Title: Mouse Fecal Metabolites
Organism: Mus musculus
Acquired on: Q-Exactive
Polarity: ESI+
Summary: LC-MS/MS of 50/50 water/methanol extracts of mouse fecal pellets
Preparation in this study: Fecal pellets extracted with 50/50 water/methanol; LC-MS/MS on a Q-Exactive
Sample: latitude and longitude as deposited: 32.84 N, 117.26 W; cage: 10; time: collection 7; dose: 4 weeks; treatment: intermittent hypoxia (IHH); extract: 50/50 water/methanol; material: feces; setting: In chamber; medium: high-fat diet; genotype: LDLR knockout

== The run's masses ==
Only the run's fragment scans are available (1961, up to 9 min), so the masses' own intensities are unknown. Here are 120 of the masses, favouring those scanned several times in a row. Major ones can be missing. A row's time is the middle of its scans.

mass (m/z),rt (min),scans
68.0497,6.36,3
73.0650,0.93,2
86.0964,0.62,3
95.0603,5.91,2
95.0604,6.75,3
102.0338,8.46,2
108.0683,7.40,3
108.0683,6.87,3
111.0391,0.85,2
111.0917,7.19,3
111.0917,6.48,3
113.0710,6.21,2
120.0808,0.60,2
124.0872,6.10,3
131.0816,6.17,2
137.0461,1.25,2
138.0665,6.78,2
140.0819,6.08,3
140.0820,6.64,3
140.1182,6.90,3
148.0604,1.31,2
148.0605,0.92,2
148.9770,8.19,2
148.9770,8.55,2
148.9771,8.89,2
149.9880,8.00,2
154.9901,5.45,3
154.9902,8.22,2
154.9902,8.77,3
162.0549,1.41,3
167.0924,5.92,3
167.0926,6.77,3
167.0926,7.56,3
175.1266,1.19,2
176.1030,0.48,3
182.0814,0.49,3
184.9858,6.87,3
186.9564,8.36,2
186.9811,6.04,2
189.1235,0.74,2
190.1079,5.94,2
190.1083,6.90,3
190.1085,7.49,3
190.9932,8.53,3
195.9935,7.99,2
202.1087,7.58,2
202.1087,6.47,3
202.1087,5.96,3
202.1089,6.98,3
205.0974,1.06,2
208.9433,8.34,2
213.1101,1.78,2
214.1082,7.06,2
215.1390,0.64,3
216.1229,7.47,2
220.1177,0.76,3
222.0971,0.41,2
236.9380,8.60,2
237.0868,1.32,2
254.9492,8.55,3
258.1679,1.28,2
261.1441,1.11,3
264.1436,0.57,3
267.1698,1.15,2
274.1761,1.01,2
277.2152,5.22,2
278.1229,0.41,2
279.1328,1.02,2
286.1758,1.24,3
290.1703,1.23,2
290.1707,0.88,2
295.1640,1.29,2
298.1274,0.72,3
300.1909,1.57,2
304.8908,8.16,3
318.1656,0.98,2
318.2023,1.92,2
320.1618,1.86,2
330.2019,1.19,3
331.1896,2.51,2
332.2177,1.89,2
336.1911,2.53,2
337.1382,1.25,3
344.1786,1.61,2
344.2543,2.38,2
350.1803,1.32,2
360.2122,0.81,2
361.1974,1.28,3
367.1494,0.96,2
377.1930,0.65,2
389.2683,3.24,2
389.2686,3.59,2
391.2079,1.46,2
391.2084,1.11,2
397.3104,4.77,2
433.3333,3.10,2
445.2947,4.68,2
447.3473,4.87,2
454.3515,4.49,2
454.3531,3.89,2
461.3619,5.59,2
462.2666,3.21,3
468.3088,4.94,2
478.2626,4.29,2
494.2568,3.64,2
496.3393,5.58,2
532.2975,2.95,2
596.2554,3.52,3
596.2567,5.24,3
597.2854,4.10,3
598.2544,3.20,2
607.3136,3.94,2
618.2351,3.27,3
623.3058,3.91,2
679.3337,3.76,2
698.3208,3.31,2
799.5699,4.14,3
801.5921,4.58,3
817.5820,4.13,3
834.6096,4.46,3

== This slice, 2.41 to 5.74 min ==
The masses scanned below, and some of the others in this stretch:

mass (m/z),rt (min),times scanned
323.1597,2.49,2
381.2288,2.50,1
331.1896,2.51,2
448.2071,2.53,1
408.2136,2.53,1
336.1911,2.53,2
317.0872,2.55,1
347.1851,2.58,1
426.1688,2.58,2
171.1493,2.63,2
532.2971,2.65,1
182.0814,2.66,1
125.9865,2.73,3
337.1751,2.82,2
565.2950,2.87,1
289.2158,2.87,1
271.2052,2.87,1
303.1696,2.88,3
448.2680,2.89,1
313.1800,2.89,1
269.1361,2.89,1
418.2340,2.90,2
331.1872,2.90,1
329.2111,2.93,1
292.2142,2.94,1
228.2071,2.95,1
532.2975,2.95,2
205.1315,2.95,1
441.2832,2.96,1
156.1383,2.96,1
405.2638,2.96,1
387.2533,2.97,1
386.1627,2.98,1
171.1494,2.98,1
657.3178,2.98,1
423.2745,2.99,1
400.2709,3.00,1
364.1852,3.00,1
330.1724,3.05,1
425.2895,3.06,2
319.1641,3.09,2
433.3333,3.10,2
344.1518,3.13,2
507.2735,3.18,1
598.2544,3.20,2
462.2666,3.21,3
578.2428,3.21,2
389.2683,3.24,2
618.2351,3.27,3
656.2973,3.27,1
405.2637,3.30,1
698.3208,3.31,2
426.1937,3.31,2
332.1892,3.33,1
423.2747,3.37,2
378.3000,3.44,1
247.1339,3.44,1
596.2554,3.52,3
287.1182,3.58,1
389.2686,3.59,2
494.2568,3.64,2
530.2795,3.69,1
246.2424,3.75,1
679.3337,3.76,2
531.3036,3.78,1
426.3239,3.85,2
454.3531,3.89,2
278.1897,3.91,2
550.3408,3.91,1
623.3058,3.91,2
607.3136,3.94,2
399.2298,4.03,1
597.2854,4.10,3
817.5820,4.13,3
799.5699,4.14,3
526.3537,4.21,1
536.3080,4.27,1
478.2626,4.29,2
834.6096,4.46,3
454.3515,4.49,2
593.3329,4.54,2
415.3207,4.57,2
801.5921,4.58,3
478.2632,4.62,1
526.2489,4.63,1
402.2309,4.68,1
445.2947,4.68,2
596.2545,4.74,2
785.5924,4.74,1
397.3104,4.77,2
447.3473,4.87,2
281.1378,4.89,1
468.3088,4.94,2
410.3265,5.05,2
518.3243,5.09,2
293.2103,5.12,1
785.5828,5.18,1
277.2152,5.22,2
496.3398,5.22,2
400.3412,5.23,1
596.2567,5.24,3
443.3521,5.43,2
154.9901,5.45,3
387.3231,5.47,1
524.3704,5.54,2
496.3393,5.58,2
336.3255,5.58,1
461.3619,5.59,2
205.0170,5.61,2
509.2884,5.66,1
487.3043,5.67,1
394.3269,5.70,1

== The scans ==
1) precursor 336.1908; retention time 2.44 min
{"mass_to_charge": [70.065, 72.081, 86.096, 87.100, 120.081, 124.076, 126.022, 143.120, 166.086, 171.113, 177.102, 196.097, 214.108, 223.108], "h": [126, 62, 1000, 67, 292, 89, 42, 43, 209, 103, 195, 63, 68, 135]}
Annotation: Tentatively Ile-Gly-Phe, CCC(C)C(N)C(=O)NCC(=O)NC(Cc1ccccc1)C(=O)O or a related isomer (C17H25N3O4, [M+H]+).
Peak formulas, by exact mass:
  70.065 C4H8N+
  72.081 C4H10N+
  86.096 C5H12N+
  120.081 C8H10N+
  124.076 C7H10NO+
  166.086 C9H12NO2+ (loss of C8H14N2O2)
  171.113 C8H15N2O2+ (loss of C9H11NO2)
  177.102 C10H13N2O+ (loss of C7H13NO3)
  196.097 C10H14NO3+ (loss of C7H12N2O)
  214.108 C10H16NO4+ (loss of C7H10N2)
  223.108 C11H15N2O3+ (loss of C6H11NO)

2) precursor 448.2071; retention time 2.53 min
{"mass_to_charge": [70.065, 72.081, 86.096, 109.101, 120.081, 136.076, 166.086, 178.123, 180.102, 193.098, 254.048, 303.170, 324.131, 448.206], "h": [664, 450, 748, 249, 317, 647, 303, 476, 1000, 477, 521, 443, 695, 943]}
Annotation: Ion formula probably C20H31N3NaO7+. Another ion of the same compound would help confirm this.
Peak formulas, by exact mass:
  70.065 C4H8N+
  72.081 C4H10N+
  86.096 C5H12N+
  109.101 C8H13+
  120.081 C8H10N+
  136.076 C8H10NO+
  166.086 C9H12NO2+
  178.123 C11H16NO+
  180.102 C10H14NO2+
  448.206 C20H31N3NaO7+ precursor

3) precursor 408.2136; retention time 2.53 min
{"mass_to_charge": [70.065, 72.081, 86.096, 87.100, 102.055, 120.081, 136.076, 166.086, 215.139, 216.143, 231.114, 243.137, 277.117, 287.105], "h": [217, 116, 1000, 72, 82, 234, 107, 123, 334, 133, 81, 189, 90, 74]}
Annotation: Tentatively Ile-Glu-Phe, CCC(C)C(N)C(=O)NC(CCC(=O)O)C(=O)NC(Cc1ccccc1)C(=O)O or a related isomer (C20H29N3O6, [M+H]+).
Chance of each structure for C20H29N3O6 [M+H]+:
  Ile-Glu-Phe, CCC(C)C(N)C(=O)NC(CCC(=O)O)C(=O)NC(Cc1ccccc1)C(=O)O 0.34
  Leu-Glu-Phe, CC(C)CC(N)C(=O)NC(CCC(=O)O)C(=O)NC(Cc1ccccc1)C(=O)O 0.09
  Glu-Ile-Phe, CCC(C)C(NC(=O)C(N)CCC(=O)O)C(=O)NC(Cc1ccccc1)C(=O)O 0.04
  none of these 0.53
Peak formulas, by exact mass:
  70.065 C4H8N+
  72.081 C4H10N+
  86.096 C5H12N+
  102.055 C4H8NO2+
  120.081 C8H10N+
  136.076 C8H10NO+
  166.086 C9H12NO2+
  215.139 C10H19N2O3+ (loss of C10H11NO3)
  231.114 C13H15N2O2+ (loss of C7H15NO4)
  243.137 C16H19O2+ (loss of C4H11N3O4)
  277.117 C14H17N2O4+ (loss of C6H13NO2)

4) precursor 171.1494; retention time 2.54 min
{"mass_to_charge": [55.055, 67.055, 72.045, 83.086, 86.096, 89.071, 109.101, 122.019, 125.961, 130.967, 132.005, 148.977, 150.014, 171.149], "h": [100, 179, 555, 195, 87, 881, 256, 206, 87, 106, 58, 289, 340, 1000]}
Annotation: Tentatively 3-Cyclohexyl-1,1-dimethylurea, CN(C)C(=O)NC1CCCCC1 (C9H18N2O, [M+H]+).
Chance of each structure for C9H18N2O [M+H]+:
  3-Cyclohexyl-1,1-dimethylurea, CN(C)C(=O)NC1CCCCC1 0.61
  none of these 0.39
Peak formulas, by exact mass:
  55.055 C4H7+ (loss of C5H12N2O)
  67.055 C5H7+ (loss of C4H12N2O)
  72.045 C3H6NO+ (loss of C6H13N)
  83.086 C6H11+ (loss of C3H8N2O)
  86.096 C5H12N+ (loss of C4H7NO)
  89.071 C3H9N2O+ (loss of C6H10)
  109.101 C8H13+ (loss of CH6N2O)
  171.149 C9H19N2O+ precursor

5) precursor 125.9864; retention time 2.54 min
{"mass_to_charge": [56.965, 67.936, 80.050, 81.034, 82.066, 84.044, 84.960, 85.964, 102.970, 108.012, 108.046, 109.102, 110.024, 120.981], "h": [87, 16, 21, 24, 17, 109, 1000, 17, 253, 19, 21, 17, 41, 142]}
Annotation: Reads as calcium adduct ion (CaC3H4NO2+).

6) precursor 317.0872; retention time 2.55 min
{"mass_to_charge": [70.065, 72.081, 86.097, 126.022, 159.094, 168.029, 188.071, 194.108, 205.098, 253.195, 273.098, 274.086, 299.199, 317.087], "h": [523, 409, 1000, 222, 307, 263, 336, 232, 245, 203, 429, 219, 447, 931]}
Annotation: Ion formula probably C14H13N4O5+. The call may need more than this one scan.

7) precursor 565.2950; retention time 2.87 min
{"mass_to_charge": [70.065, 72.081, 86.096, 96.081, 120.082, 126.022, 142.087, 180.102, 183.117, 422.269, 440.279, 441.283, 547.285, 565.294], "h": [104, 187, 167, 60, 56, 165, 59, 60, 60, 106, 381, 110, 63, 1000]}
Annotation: Losses from the precursor: H2O to 547.285. Low-mass fragments fit 142.087 C7H12NO2+, 96.081 C6H10N+, 86.096 C5H12N+, 72.081 C4H10N+, 70.065 C4H8N+. Possible markers: 86.096 (leucine or isoleucine immonium), 70.065 (proline immonium). Tentative formulas, best first: C29H45N2O7S+, score 0.40. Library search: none.

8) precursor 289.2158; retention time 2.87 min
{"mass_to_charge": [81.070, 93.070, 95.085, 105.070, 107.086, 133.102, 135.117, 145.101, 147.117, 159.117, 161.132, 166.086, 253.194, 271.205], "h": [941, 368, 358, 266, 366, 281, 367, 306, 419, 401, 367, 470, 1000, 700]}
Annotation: Losses from the precursor: H2O to 271.205, 2 H2O to 253.194. Low-mass fragments fit 161.132 C12H17+, 159.117 C12H15+, 147.117 C11H15+, 145.101 C11H13+, 135.117 C10H15+, 133.102 C10H13+, 107.086 C8H11+, 105.070 C8H9+, 95.085 C7H11+, 93.070 C7H9+, 81.070 C6H9+. Formula: undetermined. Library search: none.

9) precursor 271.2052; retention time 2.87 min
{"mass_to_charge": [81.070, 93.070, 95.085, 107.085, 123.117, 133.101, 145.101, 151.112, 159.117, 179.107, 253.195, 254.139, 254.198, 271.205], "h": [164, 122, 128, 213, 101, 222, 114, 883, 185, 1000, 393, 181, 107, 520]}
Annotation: Ion formula C19H27O+; adduct and structure open.
Peak formulas, by exact mass:
  81.070 C6H9+ (loss of C13H18O)
  93.070 C7H9+ (loss of C12H18O)
  95.085 C7H11+ (loss of C12H16O)
  107.085 C8H11+ (loss of C11H16O)
  123.117 C9H15+ (loss of C10H12O)
  133.101 C10H13+ (loss of C9H14O)
  145.101 C11H13+ (loss of C8H14O)
  151.112 C10H15O+ (loss of C9H12)
  159.117 C12H15+ (loss of C7H12O)
  253.195 C19H25+ (loss of H2O)
  271.205 C19H27O+ precursor

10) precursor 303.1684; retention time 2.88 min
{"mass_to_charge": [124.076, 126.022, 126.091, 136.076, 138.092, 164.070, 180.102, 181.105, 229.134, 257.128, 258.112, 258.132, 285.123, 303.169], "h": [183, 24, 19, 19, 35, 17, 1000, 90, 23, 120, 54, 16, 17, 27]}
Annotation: Ion formula probably C17H23N2O3+.
Peak formulas, by exact mass:
  124.076 C7H10NO+ (loss of C10H13NO2)
  180.102 C10H14NO2+ (loss of C7H9NO)
  257.128 C15H17N2O2+ (loss of C2H6O)
  258.112 C15H16NO3+ (loss of C2H7N)
  303.169 C17H23N2O3+ precursor

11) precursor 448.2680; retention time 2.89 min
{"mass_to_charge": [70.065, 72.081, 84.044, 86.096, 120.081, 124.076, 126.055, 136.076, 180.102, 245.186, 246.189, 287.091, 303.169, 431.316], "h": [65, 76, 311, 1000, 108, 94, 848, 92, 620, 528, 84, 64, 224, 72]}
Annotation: Low-mass fragments fit 120.081 C8H10N+, 86.096 C5H12N+, 84.044 C4H6NO+, 72.081 C4H10N+, 70.065 C4H8N+. Possible markers: 86.096 (leucine or isoleucine immonium), 84.044 (glutamate or glutamine fragment). Formula: undetermined. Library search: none.

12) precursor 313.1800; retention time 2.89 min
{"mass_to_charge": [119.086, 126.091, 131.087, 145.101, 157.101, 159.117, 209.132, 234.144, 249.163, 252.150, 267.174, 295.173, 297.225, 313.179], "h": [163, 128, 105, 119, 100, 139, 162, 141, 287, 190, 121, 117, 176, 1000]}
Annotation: Losses from the precursor: CH2O2 to 267.174, CH2O2 + H2O to 249.163. Low-mass fragments fit 159.117 C12H15+, 157.101 C12H13+, 145.101 C11H13+, 119.086 C9H11+. Formula: undetermined. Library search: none.

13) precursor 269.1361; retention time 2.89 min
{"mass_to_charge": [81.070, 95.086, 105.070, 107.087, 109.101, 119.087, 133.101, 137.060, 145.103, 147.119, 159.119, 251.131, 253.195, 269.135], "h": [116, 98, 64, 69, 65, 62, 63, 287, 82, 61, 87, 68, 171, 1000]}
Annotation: Likely formula C12H22O5 ([M+Na]+, ion C12H22NaO5+).

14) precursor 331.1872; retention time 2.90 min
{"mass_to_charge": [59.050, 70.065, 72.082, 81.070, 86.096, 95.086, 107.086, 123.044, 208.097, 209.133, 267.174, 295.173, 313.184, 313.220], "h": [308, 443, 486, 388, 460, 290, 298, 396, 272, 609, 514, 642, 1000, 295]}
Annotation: Low-mass fragments fit 107.086 C8H11+, 95.086 C7H11+, 86.096 C5H12N+, 81.070 C6H9+, 72.082 C4H10N+, 70.065 C4H8N+, 59.050 C3H7O+. Possible markers: 86.096 (leucine or isoleucine immonium), 70.065 (proline immonium). Formula: undetermined. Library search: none.

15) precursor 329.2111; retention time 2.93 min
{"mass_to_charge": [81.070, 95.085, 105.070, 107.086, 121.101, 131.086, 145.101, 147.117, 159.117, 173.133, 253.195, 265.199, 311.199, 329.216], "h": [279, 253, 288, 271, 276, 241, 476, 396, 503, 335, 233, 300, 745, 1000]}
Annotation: Low-mass fragments fit 173.133 C13H17+, 159.117 C12H15+, 147.117 C11H15+, 145.101 C11H13+, 131.086 C10H11+, 121.101 C9H13+, 107.086 C8H11+, 105.070 C8H9+, 95.085 C7H11+, 81.070 C6H9+. Formula: undetermined. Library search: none.

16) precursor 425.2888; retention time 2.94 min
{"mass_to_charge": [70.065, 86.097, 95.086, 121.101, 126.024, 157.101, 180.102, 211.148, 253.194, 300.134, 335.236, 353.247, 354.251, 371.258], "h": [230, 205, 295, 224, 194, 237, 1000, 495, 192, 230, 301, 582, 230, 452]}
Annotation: Losses from the precursor: 3 H2O to 371.258. Low-mass fragments fit 157.101 C12H13+, 121.101 C9H13+, 95.086 C7H11+, 86.097 C5H12N+, 70.065 C4H8N+. Possible markers: 86.097 (leucine or isoleucine immonium), 70.065 (proline immonium). Formula: undetermined. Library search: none.

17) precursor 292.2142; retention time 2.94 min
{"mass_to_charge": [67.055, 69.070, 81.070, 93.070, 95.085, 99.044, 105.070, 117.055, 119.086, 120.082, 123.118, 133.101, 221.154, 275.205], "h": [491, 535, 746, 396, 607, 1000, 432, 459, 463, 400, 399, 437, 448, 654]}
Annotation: Low-mass fragments fit 81.070 C6H9+, 69.070 C5H9+, 67.055 C5H7+. Formula: undetermined. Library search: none.

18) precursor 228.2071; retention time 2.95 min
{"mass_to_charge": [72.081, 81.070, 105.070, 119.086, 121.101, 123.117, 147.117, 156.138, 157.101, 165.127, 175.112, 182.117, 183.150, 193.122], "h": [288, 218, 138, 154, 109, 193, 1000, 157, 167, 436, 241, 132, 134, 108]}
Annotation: Ion formula probably C12H26N3O+. The call may need more than this one scan.

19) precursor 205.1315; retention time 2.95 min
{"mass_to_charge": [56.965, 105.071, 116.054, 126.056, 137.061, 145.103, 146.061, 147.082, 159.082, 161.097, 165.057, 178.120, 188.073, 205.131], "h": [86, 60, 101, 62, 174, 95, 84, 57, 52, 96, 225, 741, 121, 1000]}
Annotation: Ion formula probably C10H18N2NaO+. This scan alone may not settle the call.

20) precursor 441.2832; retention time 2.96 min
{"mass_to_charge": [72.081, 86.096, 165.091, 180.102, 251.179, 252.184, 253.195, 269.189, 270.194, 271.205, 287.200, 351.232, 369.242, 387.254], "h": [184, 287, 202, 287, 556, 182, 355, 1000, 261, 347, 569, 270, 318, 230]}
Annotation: Low-mass fragments fit 86.096 C5H12N+, 72.081 C4H10N+. Formula: undetermined. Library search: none.

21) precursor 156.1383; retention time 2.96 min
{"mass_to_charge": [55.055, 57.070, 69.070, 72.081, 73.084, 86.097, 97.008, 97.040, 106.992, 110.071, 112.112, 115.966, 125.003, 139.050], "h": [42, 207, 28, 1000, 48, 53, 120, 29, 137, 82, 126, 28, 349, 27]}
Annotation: Likely formula C9H17NO ([M+H]+, ion C9H18NO+).
Peak formulas, by exact mass:
  55.055 C4H7+ (loss of C5H11NO)
  57.070 C4H9+ (loss of C5H9NO)
  72.081 C4H10N+ (loss of C5H8O)
  86.097 C5H12N+ (loss of C4H6O)
  112.112 C7H14N+ (loss of C2H4O)

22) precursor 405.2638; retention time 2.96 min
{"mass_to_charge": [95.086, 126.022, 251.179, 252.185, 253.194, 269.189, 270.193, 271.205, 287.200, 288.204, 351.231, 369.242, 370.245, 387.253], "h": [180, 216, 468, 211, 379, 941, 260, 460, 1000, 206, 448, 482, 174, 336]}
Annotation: Losses from the precursor: H2O to 387.253, 2 H2O to 369.242, 3 H2O to 351.231. Low-mass fragments fit 95.086 C7H11+. Formula: undetermined. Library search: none.

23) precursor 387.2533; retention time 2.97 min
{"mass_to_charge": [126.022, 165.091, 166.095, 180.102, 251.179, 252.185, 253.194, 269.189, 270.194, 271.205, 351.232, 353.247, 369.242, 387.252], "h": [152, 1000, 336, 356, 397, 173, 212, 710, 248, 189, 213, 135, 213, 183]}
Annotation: Ion formula probably C24H35O4+.
Peak formulas, by exact mass:
  165.091 C10H13O2+
  251.179 C19H23+ (loss of C5H12O4)
  253.194 C19H25+ (loss of C5H10O4)
  269.189 C19H25O+ (loss of C5H10O3)
  271.205 C19H27O+ (loss of C5H8O3)
  351.232 C24H31O2+ (loss of 2 H2O)
  369.242 C24H33O3+ (loss of H2O)
  387.252 C24H35O4+ precursor

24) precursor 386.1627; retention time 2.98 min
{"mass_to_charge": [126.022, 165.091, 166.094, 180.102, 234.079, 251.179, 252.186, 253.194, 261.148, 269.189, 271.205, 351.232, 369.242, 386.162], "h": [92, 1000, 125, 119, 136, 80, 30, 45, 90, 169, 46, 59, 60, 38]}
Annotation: Tentatively alpha-CEHC taurine, Cc1c(C)c2c(c(C)c1O)CCC(C)(CCC(=O)NCCS(=O)(=O)O)O2 (C18H27NO6S, [M+H]+).
Chance of each structure for C18H27NO6S [M+H]+:
  alpha-CEHC taurine, Cc1c(C)c2c(c(C)c1O)CCC(C)(CCC(=O)NCCS(=O)(=O)O)O2 0.64
  none of these 0.36
Peak formulas, by exact mass:
  126.022 C2H8NO3S+
  165.091 C10H13O2+
  180.102 C10H14NO2+
  234.079 C9H16NO4S+ (loss of C9H12O2)
  261.148 C16H21O3+ (loss of C2H7NO3S)
  386.162 C18H28NO6S+ precursor

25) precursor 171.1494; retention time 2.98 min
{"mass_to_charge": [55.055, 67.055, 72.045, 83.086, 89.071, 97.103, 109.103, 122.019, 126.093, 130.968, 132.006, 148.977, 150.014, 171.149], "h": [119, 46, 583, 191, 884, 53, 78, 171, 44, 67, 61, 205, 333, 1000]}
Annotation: Tentatively 3-Cyclohexyl-1,1-dimethylurea, CN(C)C(=O)NC1CCCCC1 (C9H18N2O, [M+H]+).
Chance of each structure for C9H18N2O [M+H]+:
  3-Cyclohexyl-1,1-dimethylurea, CN(C)C(=O)NC1CCCCC1 0.62
  none of these 0.38
Peak formulas, by exact mass:
  55.055 C4H7+ (loss of C5H12N2O)
  67.055 C5H7+ (loss of C4H12N2O)
  72.045 C3H6NO+ (loss of C6H13N)
  83.086 C6H11+ (loss of C3H8N2O)
  89.071 C3H9N2O+ (loss of C6H10)
  171.149 C9H19N2O+ precursor

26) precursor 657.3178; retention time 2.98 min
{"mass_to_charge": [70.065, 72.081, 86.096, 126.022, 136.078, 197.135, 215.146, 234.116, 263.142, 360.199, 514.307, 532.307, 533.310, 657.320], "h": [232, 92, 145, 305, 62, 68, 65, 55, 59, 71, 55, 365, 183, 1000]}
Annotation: Low-mass fragments fit 86.096 C5H12N+, 72.081 C4H10N+, 70.065 C4H8N+. Possible markers: 86.096 (leucine or isoleucine immonium), 70.065 (proline immonium). Formula: undetermined. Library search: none.

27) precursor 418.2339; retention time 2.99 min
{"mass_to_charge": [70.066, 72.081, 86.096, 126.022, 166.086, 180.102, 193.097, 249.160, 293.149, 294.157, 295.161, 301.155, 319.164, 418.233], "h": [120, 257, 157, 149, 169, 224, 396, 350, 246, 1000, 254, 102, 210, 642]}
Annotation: Low-mass fragments fit 86.096 C5H12N+, 72.081 C4H10N+, 70.066 C4H8N+. Possible markers: 86.096 (leucine or isoleucine immonium). Tentative formulas, best first: C22H32N3O5+, score 0.18. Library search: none.

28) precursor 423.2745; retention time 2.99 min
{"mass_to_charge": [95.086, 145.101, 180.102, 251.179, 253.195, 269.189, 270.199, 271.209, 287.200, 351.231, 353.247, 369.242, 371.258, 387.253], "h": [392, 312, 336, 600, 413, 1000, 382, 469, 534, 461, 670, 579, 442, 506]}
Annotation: Losses from the precursor: 2 H2O to 387.253, 3 H2O to 369.242. Low-mass fragments fit 145.101 C11H13+, 95.086 C7H11+. Tentative formulas, best first: C25H35N4O2+, score 0.15. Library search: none.

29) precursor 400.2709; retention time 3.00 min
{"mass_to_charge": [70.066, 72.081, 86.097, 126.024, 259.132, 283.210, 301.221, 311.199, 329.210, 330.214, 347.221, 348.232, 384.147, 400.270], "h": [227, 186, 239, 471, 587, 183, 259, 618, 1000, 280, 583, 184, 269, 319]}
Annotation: Ion formula probably C21H38NO6+. Class: Steroids and steroid derivatives. This scan alone may not settle the call.
Peak formulas, by exact mass:
  311.199 C21H27O2+
  329.210 C21H29O3+
  347.221 C21H31O4+ (loss of 2 H2O + NH3)
  348.232 C21H32O4+•
  400.270 C21H38NO6+ precursor

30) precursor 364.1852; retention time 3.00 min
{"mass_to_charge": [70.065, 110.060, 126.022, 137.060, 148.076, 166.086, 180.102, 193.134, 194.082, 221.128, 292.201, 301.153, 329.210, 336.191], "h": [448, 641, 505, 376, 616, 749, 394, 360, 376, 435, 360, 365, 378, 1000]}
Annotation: Losses from the precursor: CO to 336.191. Low-mass fragments fit 70.065 C4H8N+. Possible markers: 70.065 (proline immonium). Formula: undetermined. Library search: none.

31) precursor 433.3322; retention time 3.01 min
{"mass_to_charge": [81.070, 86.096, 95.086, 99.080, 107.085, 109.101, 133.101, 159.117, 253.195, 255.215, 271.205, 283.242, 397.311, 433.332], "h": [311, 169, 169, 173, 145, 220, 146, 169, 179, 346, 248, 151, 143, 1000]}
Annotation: Losses from the precursor: 2 H2O to 397.311. Low-mass fragments fit 159.117 C12H15+, 133.101 C10H13+, 109.101 C8H13+, 107.085 C8H11+, 95.086 C7H11+, 86.096 C5H12N+, 81.070 C6H9+. Possible markers: 86.096 (leucine or isoleucine immonium). Formula: undetermined. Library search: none.

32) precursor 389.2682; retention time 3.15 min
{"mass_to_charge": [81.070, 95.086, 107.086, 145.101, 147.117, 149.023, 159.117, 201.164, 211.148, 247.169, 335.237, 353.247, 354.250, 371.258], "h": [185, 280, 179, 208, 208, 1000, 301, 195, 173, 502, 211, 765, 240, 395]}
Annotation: Ion formula C24H37O4+; adduct and structure open.
Peak formulas, by exact mass:
  81.070 C6H9+
  95.086 C7H11+
  107.086 C8H11+
  145.101 C11H13+
  147.117 C11H15+
  149.023 C8H5O3+
  159.117 C12H15+
  201.164 C15H21+ (loss of C9H16O4)
  211.148 C16H19+ (loss of C8H18O4)
  247.169 C16H23O2+ (loss of C8H14O2)
  335.237 C24H31O+ (loss of 3 H2O)
  353.247 C24H33O2+ (loss of 2 H2O)
  371.258 C24H35O3+ (loss of H2O)

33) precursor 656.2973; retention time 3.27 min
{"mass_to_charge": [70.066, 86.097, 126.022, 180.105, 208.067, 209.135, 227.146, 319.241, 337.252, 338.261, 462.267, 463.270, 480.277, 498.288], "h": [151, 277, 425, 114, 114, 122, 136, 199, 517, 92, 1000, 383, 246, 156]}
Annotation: Ion formula probably C28H51N2O11S2+. What was isolated is the M+1 isotope of that ion.

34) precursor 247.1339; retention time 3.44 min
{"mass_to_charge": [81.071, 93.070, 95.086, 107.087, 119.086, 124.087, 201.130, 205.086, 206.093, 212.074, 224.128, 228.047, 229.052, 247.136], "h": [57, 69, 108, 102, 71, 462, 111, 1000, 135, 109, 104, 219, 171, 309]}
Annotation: Ion formula probably C15H19O3+. This scan alone may not settle the call.

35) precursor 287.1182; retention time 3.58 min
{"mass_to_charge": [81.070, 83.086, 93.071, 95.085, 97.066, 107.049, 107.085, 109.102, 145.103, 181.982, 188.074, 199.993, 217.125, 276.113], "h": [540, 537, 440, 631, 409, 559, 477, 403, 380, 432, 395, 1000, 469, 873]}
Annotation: Low-mass fragments fit 107.085 C8H11+, 95.085 C7H11+, 93.071 C7H9+, 83.086 C6H11+, 81.070 C6H9+. Formula: undetermined. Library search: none.

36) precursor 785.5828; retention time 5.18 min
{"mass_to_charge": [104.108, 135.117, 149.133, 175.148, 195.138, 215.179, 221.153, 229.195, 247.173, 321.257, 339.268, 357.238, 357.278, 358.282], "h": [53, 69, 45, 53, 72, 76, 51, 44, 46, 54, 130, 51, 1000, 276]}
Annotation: Ion formula probably C48H79O8+. What was isolated is the M+2 isotope of that ion.

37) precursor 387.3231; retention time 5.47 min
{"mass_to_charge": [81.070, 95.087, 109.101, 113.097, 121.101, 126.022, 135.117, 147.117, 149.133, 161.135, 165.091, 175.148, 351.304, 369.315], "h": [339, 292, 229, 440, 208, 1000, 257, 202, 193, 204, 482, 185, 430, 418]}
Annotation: Ion formula C26H43O2+; adduct and structure open. Class: Steroids and steroid derivatives.
Chance of each structure for C26H42O2 [M+H]+:
  CC(=O)CCCC(C)C1CCC2C3CC=C4CC(O)CCC4(C)C3CCC12C 0.08
  CCC(=O)CCC(C)C1CCC2C3CC=C4CC(O)CCC4(C)C3CCC12C 0.06
  none of these 0.86
Peak formulas, by exact mass:
  81.070 C6H9+
  95.087 C7H11+
  109.101 C8H13+
  121.101 C9H13+
  135.117 C10H15+
  147.117 C11H15+
  149.133 C11H17+
  165.091 C10H13O2+
  175.148 C13H19+
  351.304 C26H39+ (loss of 2 H2O)
  369.315 C26H41O+ (loss of H2O)

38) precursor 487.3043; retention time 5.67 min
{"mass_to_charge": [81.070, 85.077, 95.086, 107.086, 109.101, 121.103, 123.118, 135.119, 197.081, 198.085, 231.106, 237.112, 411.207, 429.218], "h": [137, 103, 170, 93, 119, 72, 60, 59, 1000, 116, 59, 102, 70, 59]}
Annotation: Ion formula probably C29H43O6+. Another ion of the same compound would help confirm this.
Peak formulas, by exact mass:
  81.070 C6H9+
  95.086 C7H11+
  107.086 C8H11+
  109.101 C8H13+
  197.081 C10H13O4+
  237.112 C13H17O4+

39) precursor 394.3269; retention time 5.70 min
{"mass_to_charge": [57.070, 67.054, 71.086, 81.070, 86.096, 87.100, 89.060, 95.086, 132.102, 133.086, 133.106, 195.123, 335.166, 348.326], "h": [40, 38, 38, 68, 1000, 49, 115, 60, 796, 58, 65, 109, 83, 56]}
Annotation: Low-mass fragments fit 95.086 C7H11+, 89.060 C4H9O2+, 86.096 C5H12N+, 81.070 C6H9+. Possible markers: 86.096 (leucine or isoleucine immonium). Formula: undetermined. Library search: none.

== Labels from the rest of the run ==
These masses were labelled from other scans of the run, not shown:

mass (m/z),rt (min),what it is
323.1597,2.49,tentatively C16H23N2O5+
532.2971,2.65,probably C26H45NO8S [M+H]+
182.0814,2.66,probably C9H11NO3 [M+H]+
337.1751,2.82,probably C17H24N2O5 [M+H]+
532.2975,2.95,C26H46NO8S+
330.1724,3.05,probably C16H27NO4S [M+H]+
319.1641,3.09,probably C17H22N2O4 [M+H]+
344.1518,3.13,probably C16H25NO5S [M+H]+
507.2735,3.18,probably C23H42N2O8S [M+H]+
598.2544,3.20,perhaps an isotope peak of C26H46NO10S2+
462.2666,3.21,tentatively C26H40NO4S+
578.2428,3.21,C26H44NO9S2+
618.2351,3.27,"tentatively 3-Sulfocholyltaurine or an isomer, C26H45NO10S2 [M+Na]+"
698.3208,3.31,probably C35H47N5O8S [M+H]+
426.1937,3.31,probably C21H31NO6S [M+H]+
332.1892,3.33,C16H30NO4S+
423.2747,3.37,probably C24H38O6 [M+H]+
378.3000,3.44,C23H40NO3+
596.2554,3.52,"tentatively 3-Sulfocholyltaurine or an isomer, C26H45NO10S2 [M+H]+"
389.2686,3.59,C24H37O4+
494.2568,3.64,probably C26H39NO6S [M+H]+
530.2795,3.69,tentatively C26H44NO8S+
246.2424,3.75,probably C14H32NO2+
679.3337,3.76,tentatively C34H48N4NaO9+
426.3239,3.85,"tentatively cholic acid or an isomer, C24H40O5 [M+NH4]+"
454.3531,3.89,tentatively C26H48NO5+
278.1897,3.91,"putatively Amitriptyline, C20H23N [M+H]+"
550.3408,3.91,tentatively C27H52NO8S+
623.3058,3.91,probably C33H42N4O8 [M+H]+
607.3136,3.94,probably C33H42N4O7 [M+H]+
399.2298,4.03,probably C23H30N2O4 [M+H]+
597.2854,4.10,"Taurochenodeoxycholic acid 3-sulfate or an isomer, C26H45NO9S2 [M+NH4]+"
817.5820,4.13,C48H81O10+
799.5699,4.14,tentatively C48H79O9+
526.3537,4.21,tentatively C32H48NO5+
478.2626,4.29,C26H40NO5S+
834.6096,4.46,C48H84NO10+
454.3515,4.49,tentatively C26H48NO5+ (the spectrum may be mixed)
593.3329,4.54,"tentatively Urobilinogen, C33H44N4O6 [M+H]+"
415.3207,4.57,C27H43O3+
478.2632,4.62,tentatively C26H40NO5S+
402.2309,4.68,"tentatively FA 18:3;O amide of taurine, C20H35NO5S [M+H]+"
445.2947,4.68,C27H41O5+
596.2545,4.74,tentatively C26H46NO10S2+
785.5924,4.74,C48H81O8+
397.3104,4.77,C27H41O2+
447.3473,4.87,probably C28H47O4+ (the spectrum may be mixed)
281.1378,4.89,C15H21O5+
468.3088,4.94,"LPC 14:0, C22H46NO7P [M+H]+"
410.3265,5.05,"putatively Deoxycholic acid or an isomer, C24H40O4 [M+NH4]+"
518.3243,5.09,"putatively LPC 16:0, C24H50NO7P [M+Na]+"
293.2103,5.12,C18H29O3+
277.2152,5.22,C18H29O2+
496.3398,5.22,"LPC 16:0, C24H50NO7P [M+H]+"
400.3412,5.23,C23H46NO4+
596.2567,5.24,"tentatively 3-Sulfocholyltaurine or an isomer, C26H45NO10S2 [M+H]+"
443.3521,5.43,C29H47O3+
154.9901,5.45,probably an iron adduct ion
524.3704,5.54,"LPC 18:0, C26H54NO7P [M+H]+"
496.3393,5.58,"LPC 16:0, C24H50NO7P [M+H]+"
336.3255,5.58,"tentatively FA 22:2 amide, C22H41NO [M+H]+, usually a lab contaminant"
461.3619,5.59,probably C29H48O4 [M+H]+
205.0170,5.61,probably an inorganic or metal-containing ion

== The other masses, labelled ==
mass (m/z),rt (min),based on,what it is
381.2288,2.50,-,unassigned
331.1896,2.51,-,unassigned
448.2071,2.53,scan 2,tentatively C20H31N3NaO7+
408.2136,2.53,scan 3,"tentatively Ile-Glu-Phe or an isomer, C20H29N3O6 [M+H]+"
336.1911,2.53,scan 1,"tentatively Ile-Gly-Phe or an isomer, C17H25N3O4 [M+H]+"
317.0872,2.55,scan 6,tentatively C14H13N4O5+
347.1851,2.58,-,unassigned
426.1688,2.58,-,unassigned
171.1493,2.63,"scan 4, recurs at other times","tentatively 3-Cyclohexyl-1,1-dimethylurea, C9H18N2O [M+H]+ (perhaps background, or a peak's tail)"
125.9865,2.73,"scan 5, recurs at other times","probably a calcium adduct ion (perhaps background, or a peak's tail)"
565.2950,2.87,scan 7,unassigned
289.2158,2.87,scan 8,unassigned
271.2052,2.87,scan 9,C19H27O+
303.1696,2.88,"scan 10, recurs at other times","tentatively C17H23N2O3+ (perhaps background, or a peak's tail)"
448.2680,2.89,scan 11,unassigned
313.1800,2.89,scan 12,unassigned
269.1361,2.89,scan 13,probably C12H22O5 [M+Na]+
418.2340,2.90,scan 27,unassigned
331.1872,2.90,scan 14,unassigned
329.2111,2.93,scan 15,unassigned
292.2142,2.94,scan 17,unassigned
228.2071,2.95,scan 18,tentatively C12H26N3O+
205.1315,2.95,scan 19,tentatively C10H18N2NaO+
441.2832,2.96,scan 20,unassigned
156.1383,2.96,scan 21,probably C9H17NO [M+H]+
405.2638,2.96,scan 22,unassigned
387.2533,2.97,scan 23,tentatively C24H35O4+
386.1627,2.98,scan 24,"tentatively alpha-CEHC taurine, C18H27NO6S [M+H]+"
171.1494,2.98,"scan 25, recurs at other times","tentatively 3-Cyclohexyl-1,1-dimethylurea, C9H18N2O [M+H]+ (perhaps background, or a peak's tail)"
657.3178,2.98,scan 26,unassigned
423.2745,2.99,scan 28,unassigned
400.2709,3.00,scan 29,tentatively C21H38NO6+
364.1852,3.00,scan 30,unassigned
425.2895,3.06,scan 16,unassigned
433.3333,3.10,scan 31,unassigned
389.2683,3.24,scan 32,C24H37O4+
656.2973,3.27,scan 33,perhaps an isotope peak of C28H51N2O11S2+
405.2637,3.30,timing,probably [M+H-H2O]+ of the molecule that gives 423.2747 (C24H38O6)
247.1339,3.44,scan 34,tentatively C15H19O3+
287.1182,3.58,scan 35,unassigned
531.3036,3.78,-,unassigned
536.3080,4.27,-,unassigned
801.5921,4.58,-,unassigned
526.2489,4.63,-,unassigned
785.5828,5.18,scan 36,perhaps an isotope peak of C48H79O8+
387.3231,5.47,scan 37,C26H43O2+
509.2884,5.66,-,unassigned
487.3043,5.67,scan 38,tentatively C29H43O6+
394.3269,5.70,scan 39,unassigned

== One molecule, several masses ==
- At 3.37 min, 2 masses probably come from one molecule, C24H38O6: 423.2747 [M+H]+ and 405.2637 [M+H-H2O]+.